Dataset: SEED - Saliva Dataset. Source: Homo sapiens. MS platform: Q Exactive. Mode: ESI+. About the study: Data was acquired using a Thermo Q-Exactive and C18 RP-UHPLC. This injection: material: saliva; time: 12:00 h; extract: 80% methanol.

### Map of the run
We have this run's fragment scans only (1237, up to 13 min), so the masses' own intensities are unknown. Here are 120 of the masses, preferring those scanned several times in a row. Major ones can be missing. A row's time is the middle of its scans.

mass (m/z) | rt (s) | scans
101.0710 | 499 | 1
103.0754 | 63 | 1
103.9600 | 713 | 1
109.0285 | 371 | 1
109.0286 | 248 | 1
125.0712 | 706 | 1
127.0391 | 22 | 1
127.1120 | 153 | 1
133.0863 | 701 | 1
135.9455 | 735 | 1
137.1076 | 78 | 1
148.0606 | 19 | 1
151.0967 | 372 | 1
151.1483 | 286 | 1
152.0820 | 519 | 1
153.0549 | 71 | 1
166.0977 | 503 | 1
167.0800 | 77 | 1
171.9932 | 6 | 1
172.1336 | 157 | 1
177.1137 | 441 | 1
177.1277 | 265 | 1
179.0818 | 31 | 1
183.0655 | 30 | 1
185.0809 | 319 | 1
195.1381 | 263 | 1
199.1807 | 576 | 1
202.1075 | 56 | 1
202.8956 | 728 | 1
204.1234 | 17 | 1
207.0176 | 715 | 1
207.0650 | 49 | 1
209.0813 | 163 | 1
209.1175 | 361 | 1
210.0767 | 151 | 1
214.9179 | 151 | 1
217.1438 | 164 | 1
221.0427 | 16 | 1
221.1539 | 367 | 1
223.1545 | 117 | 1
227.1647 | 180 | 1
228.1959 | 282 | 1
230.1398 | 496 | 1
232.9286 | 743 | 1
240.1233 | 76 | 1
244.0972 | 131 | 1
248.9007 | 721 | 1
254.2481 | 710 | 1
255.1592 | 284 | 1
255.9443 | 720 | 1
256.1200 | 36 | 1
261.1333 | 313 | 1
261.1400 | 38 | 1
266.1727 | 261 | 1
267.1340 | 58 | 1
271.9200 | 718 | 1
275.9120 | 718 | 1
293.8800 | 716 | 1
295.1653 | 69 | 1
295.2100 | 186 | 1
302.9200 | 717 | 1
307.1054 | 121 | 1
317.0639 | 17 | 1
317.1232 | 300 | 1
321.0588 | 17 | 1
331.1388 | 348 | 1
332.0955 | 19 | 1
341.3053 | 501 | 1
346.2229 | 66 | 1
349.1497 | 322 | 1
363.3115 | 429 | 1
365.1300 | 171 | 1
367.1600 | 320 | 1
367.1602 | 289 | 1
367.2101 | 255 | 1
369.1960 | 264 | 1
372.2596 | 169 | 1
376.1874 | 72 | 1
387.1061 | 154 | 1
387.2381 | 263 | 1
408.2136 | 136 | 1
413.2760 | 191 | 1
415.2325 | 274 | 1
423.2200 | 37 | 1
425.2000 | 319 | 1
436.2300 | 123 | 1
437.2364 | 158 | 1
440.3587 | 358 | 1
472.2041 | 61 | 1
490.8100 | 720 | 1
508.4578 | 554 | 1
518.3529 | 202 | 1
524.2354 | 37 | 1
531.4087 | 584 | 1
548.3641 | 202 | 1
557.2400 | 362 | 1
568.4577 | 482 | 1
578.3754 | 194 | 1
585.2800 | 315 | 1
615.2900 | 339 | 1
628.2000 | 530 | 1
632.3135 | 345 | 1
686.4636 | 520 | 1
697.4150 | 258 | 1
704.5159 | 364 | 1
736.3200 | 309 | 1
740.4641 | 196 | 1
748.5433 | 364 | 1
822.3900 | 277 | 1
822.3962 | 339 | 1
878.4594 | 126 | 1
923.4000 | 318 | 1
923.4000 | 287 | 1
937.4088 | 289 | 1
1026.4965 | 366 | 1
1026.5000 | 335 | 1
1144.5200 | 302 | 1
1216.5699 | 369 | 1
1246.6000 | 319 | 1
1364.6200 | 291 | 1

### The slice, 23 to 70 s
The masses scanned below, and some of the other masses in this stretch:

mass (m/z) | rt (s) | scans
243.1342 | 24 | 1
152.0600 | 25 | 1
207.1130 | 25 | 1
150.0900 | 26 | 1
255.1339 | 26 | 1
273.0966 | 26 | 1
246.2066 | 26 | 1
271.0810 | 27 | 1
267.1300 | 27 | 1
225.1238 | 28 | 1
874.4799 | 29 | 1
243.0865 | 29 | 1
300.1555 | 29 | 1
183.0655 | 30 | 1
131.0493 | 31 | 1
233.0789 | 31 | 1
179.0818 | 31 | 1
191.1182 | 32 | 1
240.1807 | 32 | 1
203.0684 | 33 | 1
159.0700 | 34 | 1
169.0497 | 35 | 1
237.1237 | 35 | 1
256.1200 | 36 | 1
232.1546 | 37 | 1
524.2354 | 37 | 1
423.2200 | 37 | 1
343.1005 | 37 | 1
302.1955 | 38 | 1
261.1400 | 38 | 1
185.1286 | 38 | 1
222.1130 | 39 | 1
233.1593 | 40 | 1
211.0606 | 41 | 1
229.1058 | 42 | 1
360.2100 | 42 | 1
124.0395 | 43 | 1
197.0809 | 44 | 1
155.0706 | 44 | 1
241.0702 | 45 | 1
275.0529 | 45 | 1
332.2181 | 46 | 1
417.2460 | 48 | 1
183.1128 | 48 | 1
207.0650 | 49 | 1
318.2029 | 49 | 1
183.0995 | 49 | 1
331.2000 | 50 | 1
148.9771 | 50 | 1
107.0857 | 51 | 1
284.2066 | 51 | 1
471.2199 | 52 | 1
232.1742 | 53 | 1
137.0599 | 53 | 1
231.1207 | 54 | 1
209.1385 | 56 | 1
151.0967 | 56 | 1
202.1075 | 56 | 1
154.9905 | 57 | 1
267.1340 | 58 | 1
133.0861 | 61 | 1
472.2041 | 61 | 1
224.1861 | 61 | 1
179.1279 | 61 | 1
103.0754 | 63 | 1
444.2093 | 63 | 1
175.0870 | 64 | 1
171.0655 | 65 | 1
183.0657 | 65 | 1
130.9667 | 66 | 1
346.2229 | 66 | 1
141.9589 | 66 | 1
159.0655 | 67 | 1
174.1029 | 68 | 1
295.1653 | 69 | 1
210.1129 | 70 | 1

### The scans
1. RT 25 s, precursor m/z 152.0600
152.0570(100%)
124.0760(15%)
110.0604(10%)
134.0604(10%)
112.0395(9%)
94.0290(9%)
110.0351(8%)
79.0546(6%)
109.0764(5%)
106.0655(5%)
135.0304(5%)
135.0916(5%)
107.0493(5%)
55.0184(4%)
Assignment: Small ions: 112.0395 C5H6NO2+, 110.0604 C6H8NO+, 107.0493 C7H7O+, 106.0655 C7H8N+, 94.0290 C5H4NO+, 79.0546 C6H7+.

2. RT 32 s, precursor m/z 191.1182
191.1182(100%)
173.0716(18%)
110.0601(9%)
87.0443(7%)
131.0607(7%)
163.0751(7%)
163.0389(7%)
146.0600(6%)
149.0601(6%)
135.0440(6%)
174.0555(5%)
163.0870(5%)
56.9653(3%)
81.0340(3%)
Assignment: Ion formula probably C11H15N2O+.

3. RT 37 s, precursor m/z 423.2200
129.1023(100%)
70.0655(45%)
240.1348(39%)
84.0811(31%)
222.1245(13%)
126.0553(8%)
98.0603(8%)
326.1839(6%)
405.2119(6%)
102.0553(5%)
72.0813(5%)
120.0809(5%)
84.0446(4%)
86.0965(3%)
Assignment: Small ions: 129.1023 C6H13N2O+, 126.0553 C6H8NO2+, 102.0553 C4H8NO2+, 98.0603 C5H8NO+, 84.0811 C5H10N+, 70.0655 C4H8N+. Often a marker: 84.0811 (lysine or pipecolate immonium), 70.0655 (proline immonium); isomers are possible. Formula candidates: C15H31N6O8+ 0.39.

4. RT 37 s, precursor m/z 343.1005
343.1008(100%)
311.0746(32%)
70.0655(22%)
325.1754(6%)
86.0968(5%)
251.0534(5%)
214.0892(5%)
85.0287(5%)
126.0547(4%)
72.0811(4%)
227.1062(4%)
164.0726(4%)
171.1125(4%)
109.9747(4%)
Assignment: Neutral losses: CH4O to 311.0746. Small ions: 86.0968 C5H12N+, 85.0287 C4H5O2+, 72.0811 C4H10N+, 70.0655 C4H8N+. Often a marker: 86.0968 (leucine or isoleucine immonium), 70.0655 (proline immonium); isomers are possible.

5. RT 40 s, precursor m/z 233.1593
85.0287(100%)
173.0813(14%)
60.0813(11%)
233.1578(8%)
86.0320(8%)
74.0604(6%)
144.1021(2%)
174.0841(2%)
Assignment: Small ions: 74.0604 C3H8NO+, 60.0813 C3H10N+.

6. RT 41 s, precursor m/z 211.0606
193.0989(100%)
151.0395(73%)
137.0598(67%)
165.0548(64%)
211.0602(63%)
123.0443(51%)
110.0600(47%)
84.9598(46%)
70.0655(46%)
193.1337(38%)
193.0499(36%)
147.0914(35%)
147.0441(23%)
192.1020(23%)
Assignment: Neutral losses: H2O to 193.0499, CH2O2 to 165.0548, C2H4O2 to 151.0395, C2H2O3 to 137.0598. Small ions: 123.0443 C7H7O2+.

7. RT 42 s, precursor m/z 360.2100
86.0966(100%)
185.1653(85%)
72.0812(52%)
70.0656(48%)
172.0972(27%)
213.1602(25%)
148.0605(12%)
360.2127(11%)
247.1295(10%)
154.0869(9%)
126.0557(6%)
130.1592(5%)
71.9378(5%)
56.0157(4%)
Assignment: Small ions: 154.0869 C8H12NO2+, 130.1592 C8H20N+, 126.0557 C6H8NO2+, 86.0966 C5H12N+, 72.0812 C4H10N+, 70.0656 C4H8N+. Often a marker: 86.0966 (leucine or isoleucine immonium), 70.0656 (proline immonium); isomers are possible.

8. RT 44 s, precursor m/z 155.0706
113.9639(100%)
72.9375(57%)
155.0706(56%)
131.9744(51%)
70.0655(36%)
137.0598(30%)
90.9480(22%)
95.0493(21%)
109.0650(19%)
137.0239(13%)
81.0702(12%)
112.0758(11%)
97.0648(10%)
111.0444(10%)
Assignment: Neutral losses: H2O to 137.0598, CH2O2 to 109.0650, C2H4O2 to 95.0493, C2H2O3 to 81.0702. Small ions: 111.0444 C6H7O2+, 109.0650 C7H9O+, 97.0648 C6H9O+, 95.0493 C6H7O+, 81.0702 C6H9+.

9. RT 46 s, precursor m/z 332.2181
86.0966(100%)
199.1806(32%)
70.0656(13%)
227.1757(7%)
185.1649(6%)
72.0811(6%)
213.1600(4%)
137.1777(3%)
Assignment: Likely formula C15H29N3O5 ([M+H]+, ion C15H30N3O5+). Estimated probability 0.98. Likely class: Polypeptides.
Chance of each structure for C15H29N3O5 [M+H]+:
Ile-Ile-Ser, CCC(C)C(N)C(=O)NC(C(=O)NC(CO)C(=O)O)C(C)CC (0.09)
Ile-Leu-Ser, CCC(C)C(N)C(=O)NC(CC(C)C)C(=O)NC(CO)C(=O)O (0.08)
Leu-Ile-Ser, CCC(C)C(NC(=O)C(N)CC(C)C)C(=O)NC(CO)C(=O)O (0.07)
Leu-Leu-Ser, CC(C)CC(N)C(=O)NC(CC(C)C)C(=O)NC(CO)C(=O)O (0.05)
not listed (0.71)
Annotated peaks:
70.0656: C4H8N+
72.0811: C4H10N+
86.0966: C5H12N+
185.1649: C10H21N2O+ loss of C5H9NO4
199.1806: C11H23N2O+ loss of C4H7NO4
213.1600: C11H21N2O2+ loss of C4H9NO3
227.1757: C12H23N2O2+ loss of C3H7NO3

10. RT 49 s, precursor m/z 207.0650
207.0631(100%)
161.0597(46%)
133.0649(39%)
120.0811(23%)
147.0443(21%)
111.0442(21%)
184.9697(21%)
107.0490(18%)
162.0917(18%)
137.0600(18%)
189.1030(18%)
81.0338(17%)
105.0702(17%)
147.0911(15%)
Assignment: Neutral losses: CH2O2 to 161.0597, C2H4O2 to 147.0443, C2H2O3 to 133.0649. Small ions: 111.0442 C6H7O2+, 107.0490 C7H7O+, 105.0702 C8H9+, 81.0338 C5H5O+.

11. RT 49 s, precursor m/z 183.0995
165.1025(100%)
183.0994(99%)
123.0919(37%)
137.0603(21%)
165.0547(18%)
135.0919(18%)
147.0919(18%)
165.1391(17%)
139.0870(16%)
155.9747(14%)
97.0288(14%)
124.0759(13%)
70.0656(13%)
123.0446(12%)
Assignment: Likely inorganic or metal-containing ion. A better scan would help confirm this. Estimated probability 0.78.

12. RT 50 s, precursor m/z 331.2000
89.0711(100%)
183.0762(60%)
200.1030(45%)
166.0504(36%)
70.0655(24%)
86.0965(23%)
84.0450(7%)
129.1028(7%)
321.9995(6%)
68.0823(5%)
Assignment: Small ions: 129.1028 C6H13N2O+, 89.0711 C3H9N2O+, 86.0965 C5H12N+, 84.0450 C4H6NO+, 70.0655 C4H8N+. Often a marker: 86.0965 (leucine or isoleucine immonium), 70.0655 (proline immonium); isomers are possible.

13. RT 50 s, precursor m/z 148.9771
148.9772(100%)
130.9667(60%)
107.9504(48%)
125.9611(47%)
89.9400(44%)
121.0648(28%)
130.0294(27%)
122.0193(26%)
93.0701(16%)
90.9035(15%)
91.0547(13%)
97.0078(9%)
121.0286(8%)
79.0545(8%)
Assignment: Likely inorganic or metal-containing ion. Estimated probability 0.80.

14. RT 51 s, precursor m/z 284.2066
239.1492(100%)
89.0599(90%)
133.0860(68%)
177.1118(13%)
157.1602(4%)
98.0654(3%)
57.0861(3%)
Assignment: Tentatively 3,6,9,12,15-Pentaoxaheptadecan-1-ol, CCOCCOCCOCCOCCOCCO (C12H26O6, [M+NH4]+). Estimated probability 0.54. Likely class: Organooxygen compounds.
Chance of each structure for C12H26O6 [M+NH4]+:
3,6,9,12,15-Pentaoxaheptadecan-1-ol, CCOCCOCCOCCOCCOCCO (0.54)
not listed (0.46)
Annotated peaks:
89.0599: C4H9O2+
133.0860: C6H13O3+
239.1492: C10H23O6+ loss of C2H7N

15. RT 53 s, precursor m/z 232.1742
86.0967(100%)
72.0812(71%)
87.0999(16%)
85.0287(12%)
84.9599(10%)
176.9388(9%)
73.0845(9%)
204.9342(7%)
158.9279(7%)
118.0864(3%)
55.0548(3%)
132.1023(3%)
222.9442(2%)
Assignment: Tentatively H-Ile-Val-OH, CCC(C)C(N)C(=O)NC(C(=O)O)C(C)C or a related isomer (C11H22N2O3, [M+H]+). Estimated probability 0.60. Likely class: Carboxylic acids and derivatives. What was isolated is the M+1 isotope of that ion.

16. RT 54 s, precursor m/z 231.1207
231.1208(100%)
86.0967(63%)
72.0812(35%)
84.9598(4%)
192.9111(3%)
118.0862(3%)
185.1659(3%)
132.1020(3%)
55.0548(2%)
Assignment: Small ions: 86.0967 C5H12N+, 72.0812 C4H10N+. Often a marker: 86.0967 (leucine or isoleucine immonium); isomers are possible.

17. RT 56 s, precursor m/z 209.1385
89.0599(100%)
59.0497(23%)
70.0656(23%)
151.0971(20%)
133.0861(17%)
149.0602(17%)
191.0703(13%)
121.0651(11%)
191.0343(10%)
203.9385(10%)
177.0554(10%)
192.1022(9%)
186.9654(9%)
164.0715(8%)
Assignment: Small ions: 151.0971 C6H15O4+, 133.0861 C6H13O3+, 89.0599 C4H9O2+, 70.0656 C4H8N+, 59.0497 C3H7O+. Often a marker: 133.0861 (polyethylene glycol unit), 89.0599 (polyethylene glycol unit), 70.0656 (proline immonium); isomers are possible.

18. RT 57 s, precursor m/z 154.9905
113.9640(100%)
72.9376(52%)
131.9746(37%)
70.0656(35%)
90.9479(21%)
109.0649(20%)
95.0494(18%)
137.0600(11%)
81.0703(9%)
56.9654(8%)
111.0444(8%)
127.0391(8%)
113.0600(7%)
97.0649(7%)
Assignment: Probably not a sample metabolite as such: iron adduct ion, FeC4H7N2O+. Estimated probability 0.95.

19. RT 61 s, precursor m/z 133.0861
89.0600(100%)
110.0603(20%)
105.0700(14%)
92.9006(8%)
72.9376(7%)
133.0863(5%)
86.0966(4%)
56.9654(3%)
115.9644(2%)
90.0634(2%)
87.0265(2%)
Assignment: Tentatively Paraldehyde, CC1OC(C)OC(C)O1 or a related isomer (C6H12O3, [M+H]+). Estimated probability 0.51.
Chance of each structure for C6H12O3 [M+H]+:
Paraldehyde, CC1OC(C)OC(C)O1 (0.31)
9-Crown-3, C1COCCOCCO1 (0.19)
not listed (0.50)
Annotated peaks:
89.0600: C4H9O2+ loss of C2H4O
133.0863: C6H13O3+ (precursor)

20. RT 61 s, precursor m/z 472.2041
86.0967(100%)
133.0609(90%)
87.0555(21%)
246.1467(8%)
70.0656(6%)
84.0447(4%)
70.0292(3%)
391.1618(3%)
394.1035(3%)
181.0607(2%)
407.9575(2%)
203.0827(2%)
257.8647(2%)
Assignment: Ion formula probably C19H30N5O9+. Estimated probability 0.61.
Chance of each structure for C19H29N5O9 [M+H]+:
CC(C)CC(NC(=O)C(CC(=O)O)NC(=O)C1CCC(=O)N1)C(=O)NC(CC(N)=O)C(=O)O (in silico) (0.15)
not listed (0.85)
Annotated peaks:
70.0656: C4H8N+
84.0447: C4H6NO+
86.0967: C5H12N+
87.0555: C3H7N2O+
133.0609: C4H9N2O3+

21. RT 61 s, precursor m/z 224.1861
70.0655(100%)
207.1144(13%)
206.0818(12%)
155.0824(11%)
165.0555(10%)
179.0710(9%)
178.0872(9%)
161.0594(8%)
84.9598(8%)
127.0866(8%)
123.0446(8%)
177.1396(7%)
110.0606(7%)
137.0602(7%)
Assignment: Ion formula probably C10H26NO4+. A better scan would help confirm this. Estimated probability 0.71.
Chance of each structure for C10H22O4 [M+NH4]+:
Triethylene glycol monobutyl ether, CCCCOCCOCCOCCO (0.10)
not listed (0.90)
Annotated peaks:
70.0655: C4H8N+

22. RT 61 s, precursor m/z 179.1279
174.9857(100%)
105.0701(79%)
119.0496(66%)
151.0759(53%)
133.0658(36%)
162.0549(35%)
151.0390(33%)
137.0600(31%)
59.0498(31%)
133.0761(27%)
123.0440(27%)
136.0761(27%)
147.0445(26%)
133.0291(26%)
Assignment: Small ions: 133.0761 C8H9N2+, 59.0498 C3H7O+.

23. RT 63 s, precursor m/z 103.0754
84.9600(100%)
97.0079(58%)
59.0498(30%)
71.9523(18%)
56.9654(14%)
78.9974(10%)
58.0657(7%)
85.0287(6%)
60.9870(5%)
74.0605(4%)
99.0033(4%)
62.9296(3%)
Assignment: The ion is C5H11O2+. Much of the strong signal is not assigned to this ion.

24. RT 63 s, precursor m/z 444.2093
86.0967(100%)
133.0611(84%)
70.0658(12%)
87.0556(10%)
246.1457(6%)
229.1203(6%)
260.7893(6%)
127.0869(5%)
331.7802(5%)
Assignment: Likely formula C18H29N5O8 ([M+H]+, ion C18H30N5O8+). Estimated probability 0.87.
Chance of each structure for C18H29N5O8 [M+H]+:
CC(C)CC(NC(=O)C(CO)NC(=O)C1CCC(=O)N1)C(=O)NC(CC(N)=O)C(=O)O (in silico) (0.16)
not listed (0.84)
Annotated peaks:
70.0658: C4H8N+
86.0967: C5H12N+
87.0556: C3H7N2O+
127.0869: C6H11N2O+
133.0611: C4H9N2O3+
246.1457: C10H20N3O4+ loss of C8H10N2O4

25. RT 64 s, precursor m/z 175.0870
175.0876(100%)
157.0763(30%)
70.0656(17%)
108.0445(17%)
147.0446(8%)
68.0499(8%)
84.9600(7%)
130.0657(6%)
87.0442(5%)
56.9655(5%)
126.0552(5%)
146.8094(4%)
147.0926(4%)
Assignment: Likely formula C10H10N2O ([M+H]+, ion C10H11N2O+). Estimated probability 0.82.
Chance of each structure for C10H10N2O [M+H]+:
Cc1cc(=O)[nH]c2cc(N)ccc12 (0.43)
(8-aminoquinolin-7-yl)methanol, Nc1c(CO)ccc2cccnc12 (0.03)
5,7-dimethyl-1H-1,8-naphthyridin-2-one, Cc1cc(C)c2ccc(=O)[nH]c2n1 (0.03)
not listed (0.51)
Annotated peaks:
68.0499: C4H6N+ loss of C6H5NO
70.0656: C4H8N+ loss of C6H3NO
108.0445: C6H6NO+ loss of C4H5N
130.0657: C9H8N+ loss of CH3NO
147.0926: C9H11N2+ loss of CO
157.0763: C10H9N2+ loss of H2O
175.0876: C10H11N2O+ (precursor)

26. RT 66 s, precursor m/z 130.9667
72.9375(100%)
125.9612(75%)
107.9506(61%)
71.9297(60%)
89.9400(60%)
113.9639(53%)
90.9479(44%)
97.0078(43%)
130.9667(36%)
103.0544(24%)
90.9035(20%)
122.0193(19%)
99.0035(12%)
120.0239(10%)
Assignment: Probably not a sample metabolite as such: iron adduct ion, FeC2H5NO2+. Estimated probability 0.97.

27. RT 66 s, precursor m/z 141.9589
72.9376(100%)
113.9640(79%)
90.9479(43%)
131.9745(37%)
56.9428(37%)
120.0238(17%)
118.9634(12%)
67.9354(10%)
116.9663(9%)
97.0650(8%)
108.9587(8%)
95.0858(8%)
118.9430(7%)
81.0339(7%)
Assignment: Likely inorganic or metal-containing ion. Estimated probability 0.80.

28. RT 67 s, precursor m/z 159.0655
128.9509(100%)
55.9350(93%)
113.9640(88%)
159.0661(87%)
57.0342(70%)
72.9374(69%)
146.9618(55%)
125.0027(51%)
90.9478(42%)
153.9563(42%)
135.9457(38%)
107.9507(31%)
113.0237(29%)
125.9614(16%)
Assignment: Ion formula probably C7H11O4+. A better scan would help confirm this. Much of the strong signal is not assigned to this ion.

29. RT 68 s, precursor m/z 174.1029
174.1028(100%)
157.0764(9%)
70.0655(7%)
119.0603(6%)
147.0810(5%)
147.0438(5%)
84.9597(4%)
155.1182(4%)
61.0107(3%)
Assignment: Likely formula C10H11N3 ([M+H]+, ion C10H12N3+).

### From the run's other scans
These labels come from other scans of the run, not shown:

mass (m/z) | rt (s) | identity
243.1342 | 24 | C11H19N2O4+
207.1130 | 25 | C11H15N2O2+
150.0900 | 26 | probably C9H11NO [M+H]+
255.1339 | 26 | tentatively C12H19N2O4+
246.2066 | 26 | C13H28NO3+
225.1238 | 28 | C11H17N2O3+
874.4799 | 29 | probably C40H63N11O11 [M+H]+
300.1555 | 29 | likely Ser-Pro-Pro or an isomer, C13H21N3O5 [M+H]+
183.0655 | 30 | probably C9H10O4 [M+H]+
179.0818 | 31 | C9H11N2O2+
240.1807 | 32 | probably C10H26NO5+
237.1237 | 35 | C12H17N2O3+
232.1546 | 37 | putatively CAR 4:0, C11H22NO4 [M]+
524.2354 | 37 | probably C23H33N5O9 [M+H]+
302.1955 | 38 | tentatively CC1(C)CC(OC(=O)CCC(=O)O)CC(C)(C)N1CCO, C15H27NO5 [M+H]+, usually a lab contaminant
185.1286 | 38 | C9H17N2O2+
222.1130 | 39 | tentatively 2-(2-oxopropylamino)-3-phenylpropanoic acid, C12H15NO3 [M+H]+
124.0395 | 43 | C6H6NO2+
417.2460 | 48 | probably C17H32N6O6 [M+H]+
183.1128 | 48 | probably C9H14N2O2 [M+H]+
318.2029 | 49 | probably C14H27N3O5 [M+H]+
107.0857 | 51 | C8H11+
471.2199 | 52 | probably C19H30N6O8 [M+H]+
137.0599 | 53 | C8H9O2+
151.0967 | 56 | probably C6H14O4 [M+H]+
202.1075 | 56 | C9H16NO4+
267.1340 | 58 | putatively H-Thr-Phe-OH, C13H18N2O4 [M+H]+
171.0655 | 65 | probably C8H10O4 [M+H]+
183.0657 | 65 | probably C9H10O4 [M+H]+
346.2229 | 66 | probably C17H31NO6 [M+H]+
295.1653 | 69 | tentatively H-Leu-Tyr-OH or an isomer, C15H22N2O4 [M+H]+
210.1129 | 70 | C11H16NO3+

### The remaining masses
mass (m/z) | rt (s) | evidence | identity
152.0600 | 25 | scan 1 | unknown
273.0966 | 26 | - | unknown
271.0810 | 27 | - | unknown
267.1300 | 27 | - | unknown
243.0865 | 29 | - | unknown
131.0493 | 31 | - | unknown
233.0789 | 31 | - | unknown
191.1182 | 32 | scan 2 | tentatively C11H15N2O+
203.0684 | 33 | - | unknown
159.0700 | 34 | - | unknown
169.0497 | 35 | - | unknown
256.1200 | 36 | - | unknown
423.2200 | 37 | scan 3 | unknown
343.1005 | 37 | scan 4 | unknown
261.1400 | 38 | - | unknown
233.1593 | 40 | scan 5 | unknown
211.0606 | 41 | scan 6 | unknown
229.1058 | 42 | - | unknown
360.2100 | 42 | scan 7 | unknown
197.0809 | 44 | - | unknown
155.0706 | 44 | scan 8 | unknown
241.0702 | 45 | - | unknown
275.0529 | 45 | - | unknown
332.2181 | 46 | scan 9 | probably C15H29N3O5 [M+H]+
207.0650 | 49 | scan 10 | unknown
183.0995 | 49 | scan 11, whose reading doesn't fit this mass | unknown
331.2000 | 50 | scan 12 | unknown
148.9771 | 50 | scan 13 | probably an inorganic or metal-containing ion
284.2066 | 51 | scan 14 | tentatively 3,6,9,12,15-Pentaoxaheptadecan-1-ol, C12H26O6 [M+NH4]+, usually a lab contaminant
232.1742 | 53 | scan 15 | perhaps an isotope peak of C11H23N2O3+
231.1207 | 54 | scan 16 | unknown
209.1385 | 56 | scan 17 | unknown
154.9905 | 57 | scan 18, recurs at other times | probably an iron adduct ion (perhaps background, or a peak's tail)
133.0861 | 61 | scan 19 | tentatively Paraldehyde or an isomer, C6H12O3 [M+H]+
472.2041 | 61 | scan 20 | tentatively C19H30N5O9+
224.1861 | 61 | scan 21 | tentatively C10H26NO4+
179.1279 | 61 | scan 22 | unknown
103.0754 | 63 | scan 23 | probably C5H11O2+ (the spectrum may be mixed)
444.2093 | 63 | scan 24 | probably C18H29N5O8 [M+H]+
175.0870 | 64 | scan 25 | probably C10H10N2O [M+H]+
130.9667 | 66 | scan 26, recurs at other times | probably an iron adduct ion (perhaps background, or a peak's tail)
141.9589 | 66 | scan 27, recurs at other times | probably an inorganic or metal-containing ion (perhaps background, or a peak's tail)
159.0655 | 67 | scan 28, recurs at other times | tentatively C7H11O4+ (the spectrum may be mixed) (perhaps background, or a peak's tail)
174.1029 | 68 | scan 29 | probably C10H11N3 [M+H]+